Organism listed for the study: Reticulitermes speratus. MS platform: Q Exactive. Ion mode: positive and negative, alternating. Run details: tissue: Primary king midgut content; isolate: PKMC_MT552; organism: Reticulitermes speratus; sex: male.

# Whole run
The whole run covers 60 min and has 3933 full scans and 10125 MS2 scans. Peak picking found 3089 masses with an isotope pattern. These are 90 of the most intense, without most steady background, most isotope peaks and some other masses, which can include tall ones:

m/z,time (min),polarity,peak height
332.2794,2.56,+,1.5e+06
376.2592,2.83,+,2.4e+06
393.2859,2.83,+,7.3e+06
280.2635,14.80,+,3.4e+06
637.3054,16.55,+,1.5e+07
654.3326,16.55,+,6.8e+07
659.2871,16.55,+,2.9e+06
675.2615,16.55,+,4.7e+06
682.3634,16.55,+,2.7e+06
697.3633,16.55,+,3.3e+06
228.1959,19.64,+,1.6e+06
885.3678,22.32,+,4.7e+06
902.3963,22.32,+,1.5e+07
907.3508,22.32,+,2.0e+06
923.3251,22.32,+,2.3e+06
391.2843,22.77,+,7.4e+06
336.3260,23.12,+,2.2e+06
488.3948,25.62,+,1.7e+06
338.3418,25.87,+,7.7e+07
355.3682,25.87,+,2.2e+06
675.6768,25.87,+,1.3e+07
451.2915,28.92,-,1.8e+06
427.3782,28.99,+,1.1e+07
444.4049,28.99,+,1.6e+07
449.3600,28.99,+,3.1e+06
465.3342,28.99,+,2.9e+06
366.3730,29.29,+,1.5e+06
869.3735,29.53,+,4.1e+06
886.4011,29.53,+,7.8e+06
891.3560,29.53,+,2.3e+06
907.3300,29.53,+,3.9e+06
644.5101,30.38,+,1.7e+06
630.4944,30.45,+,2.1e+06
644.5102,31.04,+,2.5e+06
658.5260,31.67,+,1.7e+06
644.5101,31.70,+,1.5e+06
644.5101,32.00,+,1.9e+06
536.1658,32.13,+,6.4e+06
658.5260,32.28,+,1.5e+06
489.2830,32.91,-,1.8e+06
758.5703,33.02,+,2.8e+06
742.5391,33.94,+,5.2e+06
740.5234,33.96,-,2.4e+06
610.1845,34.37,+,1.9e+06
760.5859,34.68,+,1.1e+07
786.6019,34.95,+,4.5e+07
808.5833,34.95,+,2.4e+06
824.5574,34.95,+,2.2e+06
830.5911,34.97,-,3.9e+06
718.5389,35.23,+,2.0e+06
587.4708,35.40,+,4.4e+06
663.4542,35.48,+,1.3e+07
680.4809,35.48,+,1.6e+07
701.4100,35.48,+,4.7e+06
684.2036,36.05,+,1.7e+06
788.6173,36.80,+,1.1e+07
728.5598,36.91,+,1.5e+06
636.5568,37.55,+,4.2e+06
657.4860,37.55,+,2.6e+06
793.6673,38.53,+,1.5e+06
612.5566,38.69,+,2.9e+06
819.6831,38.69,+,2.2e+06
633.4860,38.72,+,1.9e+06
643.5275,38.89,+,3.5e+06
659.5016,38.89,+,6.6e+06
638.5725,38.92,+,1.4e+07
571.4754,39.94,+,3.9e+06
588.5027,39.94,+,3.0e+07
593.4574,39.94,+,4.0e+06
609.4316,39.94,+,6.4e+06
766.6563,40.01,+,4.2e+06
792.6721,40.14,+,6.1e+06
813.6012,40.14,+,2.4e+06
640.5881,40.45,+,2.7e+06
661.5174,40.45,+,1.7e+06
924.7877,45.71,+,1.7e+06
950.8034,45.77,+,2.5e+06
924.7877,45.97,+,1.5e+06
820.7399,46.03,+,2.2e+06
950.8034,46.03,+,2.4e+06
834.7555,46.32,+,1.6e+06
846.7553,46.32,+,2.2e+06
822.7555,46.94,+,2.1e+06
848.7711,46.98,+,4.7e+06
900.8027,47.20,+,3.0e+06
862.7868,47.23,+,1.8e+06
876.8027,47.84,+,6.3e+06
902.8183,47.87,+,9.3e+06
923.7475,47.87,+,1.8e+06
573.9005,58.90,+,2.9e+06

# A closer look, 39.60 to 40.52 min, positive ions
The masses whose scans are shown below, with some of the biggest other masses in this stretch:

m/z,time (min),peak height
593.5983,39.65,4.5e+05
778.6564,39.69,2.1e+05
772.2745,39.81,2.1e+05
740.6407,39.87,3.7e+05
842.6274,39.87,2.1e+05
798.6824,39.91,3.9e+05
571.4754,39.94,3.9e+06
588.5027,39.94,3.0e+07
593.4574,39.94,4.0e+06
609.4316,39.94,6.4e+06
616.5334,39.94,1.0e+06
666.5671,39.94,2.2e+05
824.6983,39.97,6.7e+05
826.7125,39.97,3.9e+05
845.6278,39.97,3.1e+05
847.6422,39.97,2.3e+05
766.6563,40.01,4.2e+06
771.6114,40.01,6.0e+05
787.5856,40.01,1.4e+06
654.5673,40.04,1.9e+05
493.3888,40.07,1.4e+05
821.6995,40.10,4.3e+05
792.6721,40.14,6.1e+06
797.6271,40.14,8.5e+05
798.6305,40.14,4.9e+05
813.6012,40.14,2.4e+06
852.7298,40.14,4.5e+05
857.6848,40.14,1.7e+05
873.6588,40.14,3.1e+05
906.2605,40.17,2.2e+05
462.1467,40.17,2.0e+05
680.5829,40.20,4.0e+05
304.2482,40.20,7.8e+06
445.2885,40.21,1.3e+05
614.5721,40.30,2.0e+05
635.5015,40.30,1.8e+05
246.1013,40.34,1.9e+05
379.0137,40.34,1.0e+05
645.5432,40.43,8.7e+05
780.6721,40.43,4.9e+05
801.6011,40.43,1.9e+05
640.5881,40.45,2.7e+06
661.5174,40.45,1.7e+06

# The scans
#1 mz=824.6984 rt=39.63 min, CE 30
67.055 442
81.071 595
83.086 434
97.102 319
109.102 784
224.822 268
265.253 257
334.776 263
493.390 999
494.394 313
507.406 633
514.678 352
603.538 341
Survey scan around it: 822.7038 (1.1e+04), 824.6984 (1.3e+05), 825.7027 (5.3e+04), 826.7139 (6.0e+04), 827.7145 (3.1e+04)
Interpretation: Ion C49H94NO8+, likely [M+NH4]+ of C49H90O8; structure open. (p = 0.88). Likely class: Glycerolipids.
Fragment ions:
  67.055 = C5H7+
  81.071 = C6H9+
  83.086 = C6H11+
  97.102 = C7H13+
  109.102 = C8H13+
  265.253 = C18H33O+
  493.390 = C30H53O5+
  507.406 = C31H55O5+
  603.538 = C39H71O4+
Ranked candidates for C49H90O8 [M+NH4]+:
  CCCCCCCCC=CCCCCCCCC(=O)OCC(COC(=O)CCCCCCCC=CCCCCCCCC)OC(=O)CCCCCCCC(O)OC (in silico) 0.10
  not listed 0.90

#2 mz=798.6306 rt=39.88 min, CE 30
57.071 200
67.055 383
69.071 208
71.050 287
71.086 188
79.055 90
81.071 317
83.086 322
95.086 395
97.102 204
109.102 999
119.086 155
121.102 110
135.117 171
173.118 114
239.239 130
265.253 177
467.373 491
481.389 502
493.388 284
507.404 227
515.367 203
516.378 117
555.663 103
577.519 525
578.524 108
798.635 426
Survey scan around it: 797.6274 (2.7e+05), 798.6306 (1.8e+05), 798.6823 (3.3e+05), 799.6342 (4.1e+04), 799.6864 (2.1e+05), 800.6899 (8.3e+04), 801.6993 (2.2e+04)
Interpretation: Best ion formula, uncertain: C48H86NaO7+. The spectrum may be mixed.

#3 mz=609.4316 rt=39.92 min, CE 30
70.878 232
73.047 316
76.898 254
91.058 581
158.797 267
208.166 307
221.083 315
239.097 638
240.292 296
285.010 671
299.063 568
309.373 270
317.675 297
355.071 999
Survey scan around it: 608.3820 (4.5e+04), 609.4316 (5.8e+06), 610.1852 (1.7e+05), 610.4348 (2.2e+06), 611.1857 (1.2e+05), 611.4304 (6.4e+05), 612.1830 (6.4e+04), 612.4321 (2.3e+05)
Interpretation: Likely siloxane background ion. (p = 0.95)

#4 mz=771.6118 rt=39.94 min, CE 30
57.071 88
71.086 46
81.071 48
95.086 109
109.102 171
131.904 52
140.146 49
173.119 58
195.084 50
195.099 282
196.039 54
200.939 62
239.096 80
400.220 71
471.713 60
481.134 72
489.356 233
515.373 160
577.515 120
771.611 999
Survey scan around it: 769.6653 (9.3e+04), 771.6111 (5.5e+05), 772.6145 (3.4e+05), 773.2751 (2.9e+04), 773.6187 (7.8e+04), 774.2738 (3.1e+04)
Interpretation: The ion is C46H84NaO7+. Another ion of the same compound would help confirm this.

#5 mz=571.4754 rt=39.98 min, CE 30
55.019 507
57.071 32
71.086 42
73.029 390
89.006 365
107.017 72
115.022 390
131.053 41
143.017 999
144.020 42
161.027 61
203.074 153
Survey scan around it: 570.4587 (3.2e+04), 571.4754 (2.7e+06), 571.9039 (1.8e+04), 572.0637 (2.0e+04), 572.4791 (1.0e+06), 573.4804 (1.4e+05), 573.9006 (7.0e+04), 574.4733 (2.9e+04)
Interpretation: Best ion formula, uncertain: C34H67O4S+. (p = 0.58).
Fragment ions:
  55.019 = C3H3O+
  71.086 = C5H11+
  73.029 = C3H5O2+
  89.006 = C3H5OS+
  107.017 = C3H7O2S+
  115.022 = C5H7OS+
  131.053 = C6H11OS+
  143.017 = C6H7O2S+
  161.027 = C6H9O3S+
  203.074 = C9H15O3S+
Ranked candidates for C34H66O4S [M+H]+:
  tetradecyl 3-(3-oxo-3-tetradecoxypropyl)sulfanylpropanoate, CCCCCCCCCCCCCCOC(=O)CCSCCC(=O)OCCCCCCCCCCCCCC 0.08
  CCCCCCCCCCCCCCCCCCCCCCCCCOC(=O)CCSCCC(=O)OCCC (in silico) 0.05
  dodecyl 3-(3-hexadecoxy-3-oxopropyl)sulfanylpropanoate, CCCCCCCCCCCCCCCCOC(=O)CCSCCC(=O)OCCCCCCCCCCCC 0.03
  CCCCCCCCCCCCCCCOC(=O)CCSCCC(=O)OCCCCCCCCCCCCC (in silico) 0.03
  not listed 0.81

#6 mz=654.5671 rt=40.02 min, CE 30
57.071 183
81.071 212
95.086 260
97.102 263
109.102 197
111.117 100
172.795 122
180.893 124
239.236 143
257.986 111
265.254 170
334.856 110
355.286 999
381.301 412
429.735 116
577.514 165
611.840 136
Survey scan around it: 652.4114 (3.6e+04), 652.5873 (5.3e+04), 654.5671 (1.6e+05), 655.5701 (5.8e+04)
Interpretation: Ion C39H76NO6+, likely [M+NH4]+ of C39H72O6; structure open. (p = 0.95). Likely class: Glycerolipids.
Fragment ions:
  57.071 = C4H9+
  81.071 = C6H9+
  95.086 = C7H11+
  97.102 = C7H13+
  109.102 = C8H13+
  111.117 = C8H15+
  265.254 = C18H33O+
  355.286 = C21H39O4+
  381.301 = C23H41O4+

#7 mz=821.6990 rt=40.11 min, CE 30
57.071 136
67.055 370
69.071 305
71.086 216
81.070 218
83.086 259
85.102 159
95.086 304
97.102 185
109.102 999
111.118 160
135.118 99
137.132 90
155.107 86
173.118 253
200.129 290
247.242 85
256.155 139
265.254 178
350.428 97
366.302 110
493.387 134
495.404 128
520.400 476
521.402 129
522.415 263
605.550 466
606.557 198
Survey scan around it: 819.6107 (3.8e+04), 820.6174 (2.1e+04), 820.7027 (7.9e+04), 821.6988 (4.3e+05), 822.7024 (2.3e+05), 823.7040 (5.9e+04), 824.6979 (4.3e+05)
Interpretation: No annotation.

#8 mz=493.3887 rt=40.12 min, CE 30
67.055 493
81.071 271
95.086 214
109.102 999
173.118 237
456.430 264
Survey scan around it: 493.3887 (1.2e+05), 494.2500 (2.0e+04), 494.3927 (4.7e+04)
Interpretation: The ion is C30H53O5+. (p = 0.92).
Fragment ions:
  67.055 = C5H7+
  81.071 = C6H9+
  95.086 = C7H11+
  109.102 = C8H13+
  173.118 = C9H17O3+

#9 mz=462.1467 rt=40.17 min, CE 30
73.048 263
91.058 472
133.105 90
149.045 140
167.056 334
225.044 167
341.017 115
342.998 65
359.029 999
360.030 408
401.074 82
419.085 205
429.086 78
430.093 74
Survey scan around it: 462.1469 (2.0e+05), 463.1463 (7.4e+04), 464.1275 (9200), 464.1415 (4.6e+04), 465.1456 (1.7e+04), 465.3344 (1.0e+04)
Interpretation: Likely siloxane background ion. (p = 0.95)

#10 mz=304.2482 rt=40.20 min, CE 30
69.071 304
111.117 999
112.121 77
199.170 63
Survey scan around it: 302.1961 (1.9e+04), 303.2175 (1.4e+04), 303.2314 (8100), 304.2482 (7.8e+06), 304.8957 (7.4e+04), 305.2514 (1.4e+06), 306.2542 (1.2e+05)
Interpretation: Likely 2,2,4-Trimethyl-1,3-pentadienol diisobutyrate, CC(C)C(=O)OCC(C)(C)C(OC(=O)C(C)C)C(C)C (C16H30O4, [M+NH4]+). (p = 0.87). Likely class: Carboxylic acids and derivatives.
Fragment ions:
  69.071 = C5H9+
  111.117 = C8H15+
  199.170 = C12H23O2+
Ranked candidates for C16H30O4 [M+NH4]+:
  2,2,4-Trimethyl-1,3-pentadienol diisobutyrate, CC(C)C(=O)OCC(C)(C)C(OC(=O)C(C)C)C(C)C 0.87
  (3-butanoyloxy-2,2,4-trimethylpentyl) butanoate, CCCC(=O)OCC(C)(C)C(OC(=O)CCC)C(C)C 0.04
  not listed 0.09

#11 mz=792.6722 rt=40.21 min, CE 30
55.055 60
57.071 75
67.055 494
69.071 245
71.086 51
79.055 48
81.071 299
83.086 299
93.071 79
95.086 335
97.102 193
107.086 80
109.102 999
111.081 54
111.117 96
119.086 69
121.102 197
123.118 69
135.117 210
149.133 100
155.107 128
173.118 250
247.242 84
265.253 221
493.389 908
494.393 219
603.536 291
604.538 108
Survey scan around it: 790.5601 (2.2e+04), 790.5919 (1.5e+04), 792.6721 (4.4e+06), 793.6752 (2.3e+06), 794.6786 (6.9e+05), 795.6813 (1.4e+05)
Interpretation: Best ion formula, uncertain: C48H90NO7+.
Fragment ions:
  55.055 = C4H7+
  57.071 = C4H9+
  67.055 = C5H7+
  69.071 = C5H9+
  71.086 = C5H11+
  79.055 = C6H7+
  81.071 = C6H9+
  83.086 = C6H11+
  93.071 = C7H9+
  95.086 = C7H11+
  97.102 = C7H13+
  107.086 = C8H11+
  109.102 = C8H13+
  111.081 = C7H11O+
  111.117 = C8H15+
  119.086 = C9H11+
  121.102 = C9H13+
  123.118 = C9H15+
  135.117 = C10H15+
  149.133 = C11H17+
  155.107 = C9H15O2+
  173.118 = C9H17O3+
  247.242 = C18H31+
  265.253 = C18H33O+
  493.389 = C30H53O5+
  603.536 = C39H71O4+

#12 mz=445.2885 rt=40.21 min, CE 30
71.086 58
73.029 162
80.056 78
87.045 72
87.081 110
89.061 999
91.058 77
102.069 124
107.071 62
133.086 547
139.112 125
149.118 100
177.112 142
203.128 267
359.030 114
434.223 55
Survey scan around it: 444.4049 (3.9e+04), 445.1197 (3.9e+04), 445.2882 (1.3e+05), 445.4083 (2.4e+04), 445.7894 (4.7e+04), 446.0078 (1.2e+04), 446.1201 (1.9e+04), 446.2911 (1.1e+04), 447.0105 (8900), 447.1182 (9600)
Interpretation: No confident match or formula.

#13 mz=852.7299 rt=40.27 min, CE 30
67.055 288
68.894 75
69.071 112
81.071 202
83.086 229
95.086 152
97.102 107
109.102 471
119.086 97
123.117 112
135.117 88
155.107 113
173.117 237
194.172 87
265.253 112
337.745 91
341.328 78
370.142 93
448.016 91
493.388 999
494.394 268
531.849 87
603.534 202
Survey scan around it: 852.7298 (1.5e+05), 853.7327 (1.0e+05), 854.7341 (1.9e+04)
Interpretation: Best ion formula, uncertain: C51H98NO8+. (p = 0.58).
Fragment ions:
  67.055 = C5H7+
  69.071 = C5H9+
  81.071 = C6H9+
  83.086 = C6H11+
  95.086 = C7H11+
  97.102 = C7H13+
  109.102 = C8H13+
  119.086 = C9H11+
  123.117 = C9H15+
  135.117 = C10H15+
  155.107 = C9H15O2+
  173.117 = C9H17O3+
  265.253 = C18H33O+

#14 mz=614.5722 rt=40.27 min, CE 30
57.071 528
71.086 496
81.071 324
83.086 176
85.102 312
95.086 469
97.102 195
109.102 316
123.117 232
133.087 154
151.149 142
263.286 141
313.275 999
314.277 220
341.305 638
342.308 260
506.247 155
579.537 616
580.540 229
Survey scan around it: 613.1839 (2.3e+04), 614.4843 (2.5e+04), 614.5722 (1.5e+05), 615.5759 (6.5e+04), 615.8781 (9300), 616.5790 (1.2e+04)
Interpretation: Lipid: DG 16:0_18:0 (C37H72O5, [M+NH4]+). The spectrum gives chain length, not branching or attachment site.
Fragment ions:
  57.071 = C4H9+
  71.086 = C5H11+
  81.071 = C6H9+
  83.086 = C6H11+
  85.102 = C6H13+
  95.086 = C7H11+
  97.102 = C7H13+
  109.102 = C8H13+
  123.117 = C9H15+
  151.149 = C11H19+
  313.275 = C19H37O3+
  341.305 = C21H41O3+
  579.537 = C37H71O4+ (loss of H2O + NH3)

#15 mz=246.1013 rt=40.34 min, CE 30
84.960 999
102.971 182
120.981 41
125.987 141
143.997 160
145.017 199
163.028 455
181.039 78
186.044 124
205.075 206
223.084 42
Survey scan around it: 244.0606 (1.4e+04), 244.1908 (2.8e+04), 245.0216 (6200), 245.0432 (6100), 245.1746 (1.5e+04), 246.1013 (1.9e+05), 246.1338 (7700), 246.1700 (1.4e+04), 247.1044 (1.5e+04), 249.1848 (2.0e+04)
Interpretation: Likely calcium adduct ion: CaC9H20NO4+. (p = 0.85)

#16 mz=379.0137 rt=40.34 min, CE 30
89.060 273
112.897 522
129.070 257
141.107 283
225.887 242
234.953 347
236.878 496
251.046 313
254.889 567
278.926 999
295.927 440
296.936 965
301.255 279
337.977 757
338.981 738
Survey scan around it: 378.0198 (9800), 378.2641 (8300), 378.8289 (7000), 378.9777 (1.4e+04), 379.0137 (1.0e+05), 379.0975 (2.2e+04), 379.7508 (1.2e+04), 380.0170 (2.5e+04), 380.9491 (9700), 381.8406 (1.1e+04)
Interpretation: Likely inorganic or metal-containing ion. (p = 0.80)

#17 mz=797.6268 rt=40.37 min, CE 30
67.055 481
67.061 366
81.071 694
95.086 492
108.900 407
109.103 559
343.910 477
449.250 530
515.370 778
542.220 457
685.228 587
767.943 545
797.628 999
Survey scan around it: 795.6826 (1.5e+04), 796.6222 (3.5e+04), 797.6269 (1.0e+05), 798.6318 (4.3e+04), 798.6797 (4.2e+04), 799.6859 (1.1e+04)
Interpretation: Comes out with scan 11, and the two masses fit one molecule, C48H86O7, as [M+NH4]+ there and [M+Na]+ here. That would make the ion C48H86NaO7+.

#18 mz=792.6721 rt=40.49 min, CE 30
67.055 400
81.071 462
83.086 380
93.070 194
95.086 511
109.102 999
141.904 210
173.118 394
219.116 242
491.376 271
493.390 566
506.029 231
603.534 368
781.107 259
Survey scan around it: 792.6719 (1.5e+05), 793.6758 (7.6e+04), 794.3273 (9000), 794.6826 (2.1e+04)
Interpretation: Best ion formula, uncertain: C48H90NO7+.
Fragment ions:
  67.055 = C5H7+
  81.071 = C6H9+
  83.086 = C6H11+
  93.070 = C7H9+
  95.086 = C7H11+
  109.102 = C8H13+
  173.118 = C9H17O3+
  491.376 = C30H51O5+
  493.390 = C30H53O5+

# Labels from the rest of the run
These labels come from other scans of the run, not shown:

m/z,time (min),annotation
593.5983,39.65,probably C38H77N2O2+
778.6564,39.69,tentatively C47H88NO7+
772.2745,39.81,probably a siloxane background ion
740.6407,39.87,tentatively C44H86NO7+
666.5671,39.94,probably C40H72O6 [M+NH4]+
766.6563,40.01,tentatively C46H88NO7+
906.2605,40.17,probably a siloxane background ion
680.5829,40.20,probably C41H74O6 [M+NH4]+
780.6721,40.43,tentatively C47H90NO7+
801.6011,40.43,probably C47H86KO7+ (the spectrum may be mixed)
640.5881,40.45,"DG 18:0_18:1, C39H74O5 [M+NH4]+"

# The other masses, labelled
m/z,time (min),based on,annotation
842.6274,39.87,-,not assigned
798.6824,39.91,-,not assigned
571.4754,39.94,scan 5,"tentatively C34H67O4S+, which with 593.4574, 588.5027 and 609.4316 fits [M+H]+ of C34H66O4S"
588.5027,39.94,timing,probably [M+NH4]+ of the molecule that gives 571.4754 (tentatively C34H66O4S)
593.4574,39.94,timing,probably [M+Na]+ of the molecule that gives 571.4754 (tentatively C34H66O4S)
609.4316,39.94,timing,probably [M+K]+ of the molecule that gives 571.4754 (tentatively C34H66O4S)
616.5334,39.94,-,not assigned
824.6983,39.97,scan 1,probably C49H90O8 [M+NH4]+
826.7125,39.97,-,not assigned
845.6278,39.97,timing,probably [M+K]+ of the molecule that gives 824.6983 (C49H90O8)
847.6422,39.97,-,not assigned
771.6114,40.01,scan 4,probably C46H84NaO7+
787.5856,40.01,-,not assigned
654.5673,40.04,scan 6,probably C39H72O6 [M+NH4]+
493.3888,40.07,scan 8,C30H53O5+
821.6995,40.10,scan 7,not assigned
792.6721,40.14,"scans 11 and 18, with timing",probably [M+NH4]+ of the molecule that gives 797.6271 (C48H86O7)
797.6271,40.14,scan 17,"probably C48H86NaO7+, which with 792.6721 and 813.6012 fits [M+Na]+ of C48H86O7"
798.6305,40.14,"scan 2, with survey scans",probably an isotope peak of 797.6271
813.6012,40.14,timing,probably [M+K]+ of the molecule that gives 797.6271 (C48H86O7)
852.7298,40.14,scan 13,"tentatively C51H98NO8+, which with 857.6848 and 873.6588 fits [M+NH4]+ of C51H94O8"
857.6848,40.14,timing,probably [M+Na]+ of the molecule that gives 852.7298 (tentatively C51H94O8)
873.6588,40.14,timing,probably [M+K]+ of the molecule that gives 852.7298 (tentatively C51H94O8)
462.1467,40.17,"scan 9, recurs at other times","probably a siloxane background ion (perhaps background, or a peak's tail)"
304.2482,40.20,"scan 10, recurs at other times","likely 2,2,4-Trimethyl-1,3-pentadienol diisobutyrate, C16H30O4 [M+NH4]+, usually a lab contaminant (perhaps background, or a peak's tail)"
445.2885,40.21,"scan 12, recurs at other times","not assigned (perhaps background, or a peak's tail)"
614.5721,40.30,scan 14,"DG 16:0_18:0, C37H72O5 [M+NH4]+"
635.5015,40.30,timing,probably [M+K]+ of the molecule that gives 614.5721 (DG 16:0_18:0)
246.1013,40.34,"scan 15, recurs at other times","probably a calcium adduct ion (perhaps background, or a peak's tail)"
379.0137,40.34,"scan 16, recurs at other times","probably an inorganic or metal-containing ion (perhaps background, or a peak's tail)"
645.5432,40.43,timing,probably [M+Na]+ of the molecule that gives 640.5881 (DG 18:0_18:1)
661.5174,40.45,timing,probably [M+K]+ of the molecule that gives 640.5881 (DG 18:0_18:1)

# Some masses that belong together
- At 39.94 min, 4 masses probably come from one molecule, C34H66O4S: 571.4754 [M+H]+, 593.4574 [M+Na]+, 588.5027 [M+NH4]+ and 609.4316 [M+K]+.
- At 39.97 min, 2 masses probably come from one molecule, C49H90O8: 824.6983 [M+NH4]+ and 845.6278 [M+K]+.
- At 40.14 min, 3 masses probably come from one molecule, C48H86O7: 797.6271 [M+Na]+, 792.6721 [M+NH4]+ and 813.6012 [M+K]+.
- At 40.14 min, 3 masses probably come from one molecule, C51H94O8: 852.7298 [M+NH4]+, 857.6848 [M+Na]+ and 873.6588 [M+K]+.
- At 40.30 min, 2 masses probably come from one molecule, DG 16:0_18:0 (C37H72O5): 614.5721 [M+NH4]+ and 635.5015 [M+K]+.
- At 40.45 min, 3 masses probably come from one molecule, DG 18:0_18:1 (C39H74O5): 640.5881 [M+NH4]+, 645.5432 [M+Na]+ and 661.5174 [M+K]+.